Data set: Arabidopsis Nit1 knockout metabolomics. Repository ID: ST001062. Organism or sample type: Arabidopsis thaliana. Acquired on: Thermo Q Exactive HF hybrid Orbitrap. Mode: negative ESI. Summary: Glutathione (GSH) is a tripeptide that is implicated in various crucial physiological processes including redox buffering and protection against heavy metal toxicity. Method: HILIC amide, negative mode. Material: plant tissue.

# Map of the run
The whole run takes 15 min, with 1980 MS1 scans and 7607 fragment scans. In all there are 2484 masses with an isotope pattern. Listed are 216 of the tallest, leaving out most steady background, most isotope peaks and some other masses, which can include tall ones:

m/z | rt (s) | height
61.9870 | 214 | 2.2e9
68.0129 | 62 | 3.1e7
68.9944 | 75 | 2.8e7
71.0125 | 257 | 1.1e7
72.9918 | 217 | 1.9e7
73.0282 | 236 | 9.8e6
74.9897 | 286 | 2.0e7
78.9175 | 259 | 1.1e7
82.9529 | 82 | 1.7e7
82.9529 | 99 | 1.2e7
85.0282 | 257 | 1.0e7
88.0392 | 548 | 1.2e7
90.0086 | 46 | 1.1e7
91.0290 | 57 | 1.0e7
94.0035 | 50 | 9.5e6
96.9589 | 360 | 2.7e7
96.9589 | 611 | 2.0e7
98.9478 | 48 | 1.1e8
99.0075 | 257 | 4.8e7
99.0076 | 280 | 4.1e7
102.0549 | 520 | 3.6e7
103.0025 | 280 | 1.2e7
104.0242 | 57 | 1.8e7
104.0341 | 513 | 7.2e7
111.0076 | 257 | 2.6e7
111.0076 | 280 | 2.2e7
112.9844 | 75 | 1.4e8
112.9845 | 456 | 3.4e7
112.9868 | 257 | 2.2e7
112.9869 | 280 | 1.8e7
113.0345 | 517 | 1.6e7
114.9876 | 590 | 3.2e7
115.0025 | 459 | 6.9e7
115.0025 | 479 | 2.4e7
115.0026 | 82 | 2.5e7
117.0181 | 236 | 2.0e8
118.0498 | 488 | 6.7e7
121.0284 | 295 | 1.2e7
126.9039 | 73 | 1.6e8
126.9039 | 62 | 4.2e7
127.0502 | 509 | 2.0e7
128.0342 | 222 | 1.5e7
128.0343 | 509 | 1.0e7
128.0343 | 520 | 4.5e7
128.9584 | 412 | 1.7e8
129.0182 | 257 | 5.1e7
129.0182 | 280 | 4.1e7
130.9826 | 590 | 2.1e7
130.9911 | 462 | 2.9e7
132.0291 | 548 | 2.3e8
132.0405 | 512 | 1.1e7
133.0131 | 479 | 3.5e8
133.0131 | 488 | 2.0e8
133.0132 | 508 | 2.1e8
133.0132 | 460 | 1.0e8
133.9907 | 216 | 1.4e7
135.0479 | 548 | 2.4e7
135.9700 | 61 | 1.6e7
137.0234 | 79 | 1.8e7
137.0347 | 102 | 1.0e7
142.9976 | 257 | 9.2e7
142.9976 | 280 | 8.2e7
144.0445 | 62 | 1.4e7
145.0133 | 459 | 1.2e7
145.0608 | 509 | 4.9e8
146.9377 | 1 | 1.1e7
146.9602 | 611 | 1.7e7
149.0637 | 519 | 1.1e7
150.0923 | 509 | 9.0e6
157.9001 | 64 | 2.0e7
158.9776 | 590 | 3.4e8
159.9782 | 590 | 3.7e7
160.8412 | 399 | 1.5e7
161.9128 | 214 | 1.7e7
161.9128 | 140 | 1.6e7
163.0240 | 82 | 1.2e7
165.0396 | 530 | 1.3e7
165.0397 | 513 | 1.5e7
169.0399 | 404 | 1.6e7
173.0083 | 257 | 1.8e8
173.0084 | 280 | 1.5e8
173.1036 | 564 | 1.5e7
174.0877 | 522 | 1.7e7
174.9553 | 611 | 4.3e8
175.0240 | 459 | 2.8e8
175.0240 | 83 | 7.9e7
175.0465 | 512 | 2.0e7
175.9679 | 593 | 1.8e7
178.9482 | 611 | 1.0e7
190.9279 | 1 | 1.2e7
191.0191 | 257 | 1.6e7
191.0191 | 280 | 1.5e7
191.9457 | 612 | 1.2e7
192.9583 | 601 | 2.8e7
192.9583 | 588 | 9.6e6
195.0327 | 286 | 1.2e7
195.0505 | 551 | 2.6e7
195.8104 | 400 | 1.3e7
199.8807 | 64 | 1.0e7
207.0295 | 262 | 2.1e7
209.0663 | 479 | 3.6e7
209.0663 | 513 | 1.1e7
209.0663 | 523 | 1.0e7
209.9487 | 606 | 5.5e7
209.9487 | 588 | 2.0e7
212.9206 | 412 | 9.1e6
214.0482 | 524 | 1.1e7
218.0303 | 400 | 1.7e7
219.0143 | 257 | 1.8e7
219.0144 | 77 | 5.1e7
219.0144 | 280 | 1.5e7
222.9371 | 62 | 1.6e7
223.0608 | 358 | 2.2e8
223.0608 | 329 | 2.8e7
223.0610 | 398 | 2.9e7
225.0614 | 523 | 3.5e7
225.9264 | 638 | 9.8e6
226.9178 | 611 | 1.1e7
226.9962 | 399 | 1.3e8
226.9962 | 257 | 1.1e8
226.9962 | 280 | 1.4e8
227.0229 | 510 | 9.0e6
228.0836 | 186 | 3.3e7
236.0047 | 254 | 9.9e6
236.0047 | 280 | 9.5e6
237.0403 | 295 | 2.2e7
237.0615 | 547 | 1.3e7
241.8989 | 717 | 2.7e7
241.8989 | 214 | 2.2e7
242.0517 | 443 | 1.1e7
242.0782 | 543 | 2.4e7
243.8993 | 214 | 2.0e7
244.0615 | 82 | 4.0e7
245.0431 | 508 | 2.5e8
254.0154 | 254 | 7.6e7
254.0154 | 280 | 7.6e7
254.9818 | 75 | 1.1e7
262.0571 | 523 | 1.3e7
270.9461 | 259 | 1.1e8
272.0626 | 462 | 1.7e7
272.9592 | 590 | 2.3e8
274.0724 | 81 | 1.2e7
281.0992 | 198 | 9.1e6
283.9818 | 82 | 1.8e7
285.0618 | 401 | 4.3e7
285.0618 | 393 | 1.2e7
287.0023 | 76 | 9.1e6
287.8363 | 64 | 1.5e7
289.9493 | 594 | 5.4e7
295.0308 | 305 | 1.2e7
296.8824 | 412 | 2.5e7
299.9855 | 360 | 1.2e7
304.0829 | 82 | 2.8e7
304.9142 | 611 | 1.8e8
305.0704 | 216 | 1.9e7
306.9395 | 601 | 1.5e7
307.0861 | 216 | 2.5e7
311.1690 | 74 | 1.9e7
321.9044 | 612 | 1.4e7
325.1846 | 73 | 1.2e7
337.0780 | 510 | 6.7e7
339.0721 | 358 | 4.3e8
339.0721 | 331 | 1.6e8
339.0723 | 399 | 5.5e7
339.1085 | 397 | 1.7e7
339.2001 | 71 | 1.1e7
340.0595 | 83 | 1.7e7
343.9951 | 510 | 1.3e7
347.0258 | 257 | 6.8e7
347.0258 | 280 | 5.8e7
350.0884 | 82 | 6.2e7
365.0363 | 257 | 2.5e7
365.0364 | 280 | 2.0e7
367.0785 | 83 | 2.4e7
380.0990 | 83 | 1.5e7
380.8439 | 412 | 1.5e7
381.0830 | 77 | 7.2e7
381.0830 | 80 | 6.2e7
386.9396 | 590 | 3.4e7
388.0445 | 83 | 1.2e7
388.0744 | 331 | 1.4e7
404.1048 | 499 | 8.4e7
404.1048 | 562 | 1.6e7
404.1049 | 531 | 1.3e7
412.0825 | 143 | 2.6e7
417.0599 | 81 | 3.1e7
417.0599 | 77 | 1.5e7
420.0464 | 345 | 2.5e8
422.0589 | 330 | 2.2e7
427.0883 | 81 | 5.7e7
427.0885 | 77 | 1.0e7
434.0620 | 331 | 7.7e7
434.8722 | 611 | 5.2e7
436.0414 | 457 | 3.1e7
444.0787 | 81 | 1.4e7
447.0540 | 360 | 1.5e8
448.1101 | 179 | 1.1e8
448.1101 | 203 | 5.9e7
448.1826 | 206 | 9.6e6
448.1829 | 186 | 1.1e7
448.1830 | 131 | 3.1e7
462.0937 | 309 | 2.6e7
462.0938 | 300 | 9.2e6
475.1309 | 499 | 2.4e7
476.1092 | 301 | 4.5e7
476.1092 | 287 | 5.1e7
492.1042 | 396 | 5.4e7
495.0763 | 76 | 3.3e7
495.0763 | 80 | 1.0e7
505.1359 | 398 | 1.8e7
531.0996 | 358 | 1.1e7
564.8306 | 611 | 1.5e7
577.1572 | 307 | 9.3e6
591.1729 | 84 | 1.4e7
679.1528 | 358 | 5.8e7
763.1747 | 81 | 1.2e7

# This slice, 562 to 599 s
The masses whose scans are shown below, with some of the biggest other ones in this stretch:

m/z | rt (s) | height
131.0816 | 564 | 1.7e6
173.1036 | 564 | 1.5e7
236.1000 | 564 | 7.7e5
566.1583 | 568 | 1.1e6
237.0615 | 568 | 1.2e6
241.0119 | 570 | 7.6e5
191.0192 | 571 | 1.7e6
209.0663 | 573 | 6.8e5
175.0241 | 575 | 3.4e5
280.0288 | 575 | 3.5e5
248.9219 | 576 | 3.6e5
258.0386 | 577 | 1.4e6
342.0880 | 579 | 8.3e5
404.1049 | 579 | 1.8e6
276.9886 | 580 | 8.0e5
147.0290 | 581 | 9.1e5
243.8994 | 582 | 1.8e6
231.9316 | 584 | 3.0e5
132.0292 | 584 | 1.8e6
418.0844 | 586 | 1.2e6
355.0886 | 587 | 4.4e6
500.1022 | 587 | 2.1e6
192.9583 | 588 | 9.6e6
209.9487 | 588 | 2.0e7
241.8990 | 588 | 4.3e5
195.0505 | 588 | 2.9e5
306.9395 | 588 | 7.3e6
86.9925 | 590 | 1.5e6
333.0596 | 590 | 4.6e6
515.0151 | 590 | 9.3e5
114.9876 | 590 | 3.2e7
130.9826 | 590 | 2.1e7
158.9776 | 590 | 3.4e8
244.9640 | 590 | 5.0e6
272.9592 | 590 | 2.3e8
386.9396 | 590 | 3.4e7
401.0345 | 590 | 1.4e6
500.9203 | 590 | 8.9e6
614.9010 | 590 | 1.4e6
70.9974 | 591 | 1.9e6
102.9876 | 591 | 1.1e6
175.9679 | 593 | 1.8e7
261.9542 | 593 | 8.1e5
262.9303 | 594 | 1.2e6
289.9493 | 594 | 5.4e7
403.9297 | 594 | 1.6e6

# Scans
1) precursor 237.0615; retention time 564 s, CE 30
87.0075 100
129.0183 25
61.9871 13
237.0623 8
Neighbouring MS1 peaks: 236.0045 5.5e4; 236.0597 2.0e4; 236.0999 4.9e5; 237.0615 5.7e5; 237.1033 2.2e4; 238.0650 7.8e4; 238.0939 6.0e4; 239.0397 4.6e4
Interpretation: The ion is C8H13O8-. Confidence 0.93.
Fragment ions:
87.0075 = C3H3O3-
129.0183 = C5H5O4-

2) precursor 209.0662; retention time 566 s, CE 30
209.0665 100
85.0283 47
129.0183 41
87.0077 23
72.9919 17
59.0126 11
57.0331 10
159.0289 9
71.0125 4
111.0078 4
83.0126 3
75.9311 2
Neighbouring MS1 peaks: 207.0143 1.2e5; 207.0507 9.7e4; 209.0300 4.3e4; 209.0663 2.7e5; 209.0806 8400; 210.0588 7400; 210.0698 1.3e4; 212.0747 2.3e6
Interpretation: The ion is C7H13O7-. Confidence 1.00.
Fragment ions:
57.0331 = C3H5O-
59.0126 = C2H3O2-
71.0125 = C3H3O2-
72.9919 = C2HO3-
83.0126 = C4H3O2-
85.0283 = C4H5O2-
87.0077 = C3H3O3-
111.0078 = C5H3O3-
129.0183 = C5H5O4-
159.0289 = C6H7O5-
209.0665 = precursor

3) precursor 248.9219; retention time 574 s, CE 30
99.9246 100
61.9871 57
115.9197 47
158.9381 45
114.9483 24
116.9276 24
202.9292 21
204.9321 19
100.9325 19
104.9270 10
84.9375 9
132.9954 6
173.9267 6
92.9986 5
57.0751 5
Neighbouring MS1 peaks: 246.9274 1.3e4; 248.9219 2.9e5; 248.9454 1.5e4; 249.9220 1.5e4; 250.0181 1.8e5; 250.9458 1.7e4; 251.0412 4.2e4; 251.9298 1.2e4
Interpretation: Likely inorganic or metal-containing ion. Confidence 0.80.

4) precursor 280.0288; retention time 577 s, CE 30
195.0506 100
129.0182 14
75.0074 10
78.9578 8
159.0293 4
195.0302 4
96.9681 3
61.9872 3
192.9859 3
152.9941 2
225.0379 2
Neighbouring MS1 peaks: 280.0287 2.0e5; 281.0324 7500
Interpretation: Candidate ion formulas, none certain: C12H10NO5S- 0.62. If C12H10NO5S-: fragment formulas: 159.0293 C6H7O5-, 129.0182 C5H5O4-, 75.0074 C2H3O3-.

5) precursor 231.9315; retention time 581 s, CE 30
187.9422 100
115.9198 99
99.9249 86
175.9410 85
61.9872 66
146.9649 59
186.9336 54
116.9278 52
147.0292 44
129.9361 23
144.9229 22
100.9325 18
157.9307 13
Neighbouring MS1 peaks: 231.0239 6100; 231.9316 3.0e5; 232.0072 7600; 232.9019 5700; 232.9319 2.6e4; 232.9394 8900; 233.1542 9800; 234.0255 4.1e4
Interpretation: Likely inorganic or metal-containing ion. Confidence 0.80.

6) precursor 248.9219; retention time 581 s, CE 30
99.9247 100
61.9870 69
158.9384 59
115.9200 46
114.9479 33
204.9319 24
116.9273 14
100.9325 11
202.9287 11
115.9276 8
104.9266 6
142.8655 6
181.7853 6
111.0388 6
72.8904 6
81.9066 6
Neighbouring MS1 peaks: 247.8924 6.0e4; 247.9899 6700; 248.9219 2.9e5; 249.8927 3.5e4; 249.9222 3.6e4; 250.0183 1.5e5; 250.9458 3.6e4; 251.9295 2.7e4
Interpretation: Likely inorganic or metal-containing ion. Confidence 0.80.

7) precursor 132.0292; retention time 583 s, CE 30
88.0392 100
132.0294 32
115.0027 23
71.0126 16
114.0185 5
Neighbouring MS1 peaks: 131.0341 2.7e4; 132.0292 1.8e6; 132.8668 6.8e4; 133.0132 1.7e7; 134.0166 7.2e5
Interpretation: Tentatively Aspartic acid, NC(CC(=O)O)C(=O)O (C4H7NO4, [M-H]-). Confidence 0.55. Class: Carboxylic acids and derivatives.
Candidates for C4H7NO4 [M-H]-, with the chance of each:
Aspartic acid, NC(CC(=O)O)C(=O)O: 55%
none of these: 45%
Fragment ions:
71.0126 = C3H3O2-
88.0392 = C3H6NO2-
114.0185 = C4H4NO3-
115.0027 = C4H3O4-
132.0294 = precursor

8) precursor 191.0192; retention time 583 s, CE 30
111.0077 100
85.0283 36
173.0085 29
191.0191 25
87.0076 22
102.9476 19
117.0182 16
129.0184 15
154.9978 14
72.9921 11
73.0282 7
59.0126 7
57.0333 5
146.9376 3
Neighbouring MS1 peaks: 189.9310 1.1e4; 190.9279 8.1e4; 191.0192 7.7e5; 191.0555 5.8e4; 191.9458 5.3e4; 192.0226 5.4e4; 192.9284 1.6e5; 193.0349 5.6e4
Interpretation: Likely Citric acid, O=C(O)CC(O)(CC(=O)O)C(=O)O or a close isomer (C6H8O7, [M-H]-). Confidence 0.79. Class: Carboxylic acids and derivatives.
Candidates for C6H8O7 [M-H]-, with the chance of each:
Citric acid, O=C(O)CC(O)(CC(=O)O)C(=O)O: 45%
none of these: 55%
Fragment ions:
57.0333 = C3H5O-
59.0126 = C2H3O2-
72.9921 = C2HO3-
73.0282 = C3H5O2-
85.0283 = C4H5O2-
87.0076 = C3H3O3-
111.0077 = C5H3O3-
117.0182 = C4H5O4-
129.0184 = C5H5O4-
173.0085 = C6H5O6-
191.0191 = precursor

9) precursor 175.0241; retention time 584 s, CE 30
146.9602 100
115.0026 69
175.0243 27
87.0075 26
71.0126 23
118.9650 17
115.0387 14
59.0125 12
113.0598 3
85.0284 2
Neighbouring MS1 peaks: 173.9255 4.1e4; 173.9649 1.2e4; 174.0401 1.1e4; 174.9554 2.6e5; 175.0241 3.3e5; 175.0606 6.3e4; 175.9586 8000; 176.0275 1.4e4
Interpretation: The ion is C6H7O6-. Confidence 1.00.
Fragment ions:
59.0125 = C2H3O2-
71.0126 = C3H3O2-
87.0075 = C3H3O3-
115.0026 = C4H3O4-
175.0243 = precursor

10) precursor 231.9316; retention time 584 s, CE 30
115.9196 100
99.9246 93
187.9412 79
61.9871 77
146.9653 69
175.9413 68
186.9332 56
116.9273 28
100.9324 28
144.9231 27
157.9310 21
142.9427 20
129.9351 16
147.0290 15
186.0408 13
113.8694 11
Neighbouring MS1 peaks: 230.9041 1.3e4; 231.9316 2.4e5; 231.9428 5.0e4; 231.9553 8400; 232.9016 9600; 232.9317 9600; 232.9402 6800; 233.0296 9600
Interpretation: Likely inorganic or metal-containing ion. Confidence 0.80.

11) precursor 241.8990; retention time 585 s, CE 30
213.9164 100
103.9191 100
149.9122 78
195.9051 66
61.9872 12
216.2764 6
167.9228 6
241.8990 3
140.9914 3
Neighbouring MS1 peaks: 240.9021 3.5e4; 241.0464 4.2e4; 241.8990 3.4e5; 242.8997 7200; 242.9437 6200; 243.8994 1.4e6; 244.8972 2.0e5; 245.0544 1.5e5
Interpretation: Likely inorganic or metal-containing ion. Confidence 0.80.

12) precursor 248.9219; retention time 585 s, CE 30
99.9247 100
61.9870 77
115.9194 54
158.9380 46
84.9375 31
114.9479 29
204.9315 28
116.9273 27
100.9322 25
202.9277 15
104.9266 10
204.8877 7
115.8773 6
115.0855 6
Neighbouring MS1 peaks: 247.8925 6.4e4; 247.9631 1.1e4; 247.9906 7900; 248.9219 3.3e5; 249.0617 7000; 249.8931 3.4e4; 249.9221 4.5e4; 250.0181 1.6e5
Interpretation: Likely inorganic or metal-containing ion. Confidence 0.80.

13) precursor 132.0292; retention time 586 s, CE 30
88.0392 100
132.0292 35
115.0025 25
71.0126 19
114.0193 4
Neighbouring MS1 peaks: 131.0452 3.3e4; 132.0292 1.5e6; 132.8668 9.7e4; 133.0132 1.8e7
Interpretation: Tentatively Aspartic acid, NC(CC(=O)O)C(=O)O (C4H7NO4, [M-H]-). Confidence 0.55. Class: Carboxylic acids and derivatives.
Candidates for C4H7NO4 [M-H]-, with the chance of each:
Aspartic acid, NC(CC(=O)O)C(=O)O: 55%
none of these: 45%
Fragment ions:
71.0126 = C3H3O2-
88.0392 = C3H6NO2-
114.0193 = C4H4NO3-
115.0025 = C4H3O4-
132.0292 = precursor

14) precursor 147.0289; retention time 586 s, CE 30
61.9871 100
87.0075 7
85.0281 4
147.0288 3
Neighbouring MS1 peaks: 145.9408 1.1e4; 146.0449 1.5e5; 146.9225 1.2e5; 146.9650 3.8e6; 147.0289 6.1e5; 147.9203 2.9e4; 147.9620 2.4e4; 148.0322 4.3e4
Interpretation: The ion is C5H7O5-. Much of the strong signal is not assigned to this ion. The spectrum may be mixed.

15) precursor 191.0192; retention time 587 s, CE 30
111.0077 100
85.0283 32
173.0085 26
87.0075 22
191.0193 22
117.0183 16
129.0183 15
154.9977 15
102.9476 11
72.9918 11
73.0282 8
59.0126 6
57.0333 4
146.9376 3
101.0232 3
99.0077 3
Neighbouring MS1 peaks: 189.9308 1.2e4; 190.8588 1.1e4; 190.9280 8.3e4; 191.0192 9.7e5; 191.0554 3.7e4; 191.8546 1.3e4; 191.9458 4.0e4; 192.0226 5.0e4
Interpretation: Likely Citric acid, O=C(O)CC(O)(CC(=O)O)C(=O)O or a close isomer (C6H8O7, [M-H]-). Confidence 0.79. Class: Carboxylic acids and derivatives.
Candidates for C6H8O7 [M-H]-, with the chance of each:
Citric acid, O=C(O)CC(O)(CC(=O)O)C(=O)O: 45%
none of these: 55%
Fragment ions:
59.0126 = C2H3O2-
72.9918 = C2HO3-
73.0282 = C3H5O2-
85.0283 = C4H5O2-
87.0075 = C3H3O3-
111.0077 = C5H3O3-
117.0183 = C4H5O4-
129.0183 = C5H5O4-
173.0085 = C6H5O6-
191.0193 = precursor

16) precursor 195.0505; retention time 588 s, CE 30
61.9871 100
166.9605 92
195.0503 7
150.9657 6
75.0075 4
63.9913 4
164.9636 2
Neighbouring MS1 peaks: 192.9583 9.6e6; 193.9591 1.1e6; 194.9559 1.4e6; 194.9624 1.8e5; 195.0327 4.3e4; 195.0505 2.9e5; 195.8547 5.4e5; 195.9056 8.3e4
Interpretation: The ion is C6H11O7-. A better scan would help confirm this. Much of the strong signal is not assigned to this ion. The spectrum may be mixed.

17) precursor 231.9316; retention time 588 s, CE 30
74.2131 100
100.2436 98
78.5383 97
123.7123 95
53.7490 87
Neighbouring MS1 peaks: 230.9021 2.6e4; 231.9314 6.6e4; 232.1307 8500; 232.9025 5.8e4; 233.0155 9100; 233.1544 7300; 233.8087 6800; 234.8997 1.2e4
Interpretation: Likely inorganic or metal-containing ion. A better scan would help confirm this. Confidence 0.78.

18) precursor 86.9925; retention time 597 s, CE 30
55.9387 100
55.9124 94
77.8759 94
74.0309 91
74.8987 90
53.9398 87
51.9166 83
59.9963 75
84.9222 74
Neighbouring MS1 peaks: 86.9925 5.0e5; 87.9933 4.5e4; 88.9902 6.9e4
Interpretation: Likely inorganic or metal-containing ion. Confidence 0.65.

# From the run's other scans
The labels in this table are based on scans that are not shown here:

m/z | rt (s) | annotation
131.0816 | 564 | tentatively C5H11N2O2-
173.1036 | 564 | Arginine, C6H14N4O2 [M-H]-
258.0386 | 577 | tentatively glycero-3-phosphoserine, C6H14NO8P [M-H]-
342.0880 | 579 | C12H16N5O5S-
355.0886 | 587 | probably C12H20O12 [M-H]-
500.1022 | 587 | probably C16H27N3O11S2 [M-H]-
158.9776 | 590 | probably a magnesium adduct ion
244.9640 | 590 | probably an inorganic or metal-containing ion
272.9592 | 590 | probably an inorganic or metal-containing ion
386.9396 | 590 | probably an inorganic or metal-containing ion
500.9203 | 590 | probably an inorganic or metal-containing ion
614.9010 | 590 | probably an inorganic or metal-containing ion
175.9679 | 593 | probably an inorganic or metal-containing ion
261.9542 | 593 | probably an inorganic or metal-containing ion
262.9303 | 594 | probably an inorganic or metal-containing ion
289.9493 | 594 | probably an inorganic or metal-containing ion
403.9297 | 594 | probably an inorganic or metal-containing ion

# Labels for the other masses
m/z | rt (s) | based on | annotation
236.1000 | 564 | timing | probably [M+NO3]- of the molecule that gives 173.1036 (Arginine)
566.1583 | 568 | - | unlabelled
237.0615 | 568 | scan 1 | C8H13O8-
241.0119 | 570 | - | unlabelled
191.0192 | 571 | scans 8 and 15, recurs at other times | likely Citric acid or an isomer, C6H8O7 [M-H]- (perhaps background, or a peak's tail)
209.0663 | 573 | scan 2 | C7H13O7-
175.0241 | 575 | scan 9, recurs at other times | C6H7O6- (perhaps background, or a peak's tail)
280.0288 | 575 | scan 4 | unlabelled
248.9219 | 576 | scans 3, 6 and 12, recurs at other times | probably an inorganic or metal-containing ion (perhaps background, or a peak's tail)
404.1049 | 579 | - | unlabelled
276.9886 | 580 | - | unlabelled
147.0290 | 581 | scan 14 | probably C5H7O5- (the spectrum may be mixed)
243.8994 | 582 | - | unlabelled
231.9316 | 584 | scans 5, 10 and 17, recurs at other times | probably an inorganic or metal-containing ion (perhaps background, or a peak's tail)
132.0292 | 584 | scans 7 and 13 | tentatively Aspartic acid, C4H7NO4 [M-H]-
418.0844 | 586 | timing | probably [M+NO3]- of the molecule that gives 355.0886 (C12H20O12)
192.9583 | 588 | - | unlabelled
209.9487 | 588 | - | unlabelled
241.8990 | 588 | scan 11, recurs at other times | probably an inorganic or metal-containing ion (perhaps background, or a peak's tail)
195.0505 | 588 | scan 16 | probably C6H11O7- (the spectrum may be mixed)
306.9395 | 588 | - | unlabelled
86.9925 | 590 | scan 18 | probably an inorganic or metal-containing ion
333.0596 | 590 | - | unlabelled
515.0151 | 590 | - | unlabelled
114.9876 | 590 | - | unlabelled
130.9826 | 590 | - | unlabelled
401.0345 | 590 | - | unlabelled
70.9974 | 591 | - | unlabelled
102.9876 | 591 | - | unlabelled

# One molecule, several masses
- At 564 s, 2 masses probably come from one molecule, Arginine (C6H14N4O2): 173.1036 [M-H]- and 236.1000 [M+NO3]-.
- At 587 s, 2 masses probably come from one molecule, C12H20O12: 355.0886 [M-H]- and 418.0844 [M+NO3]-.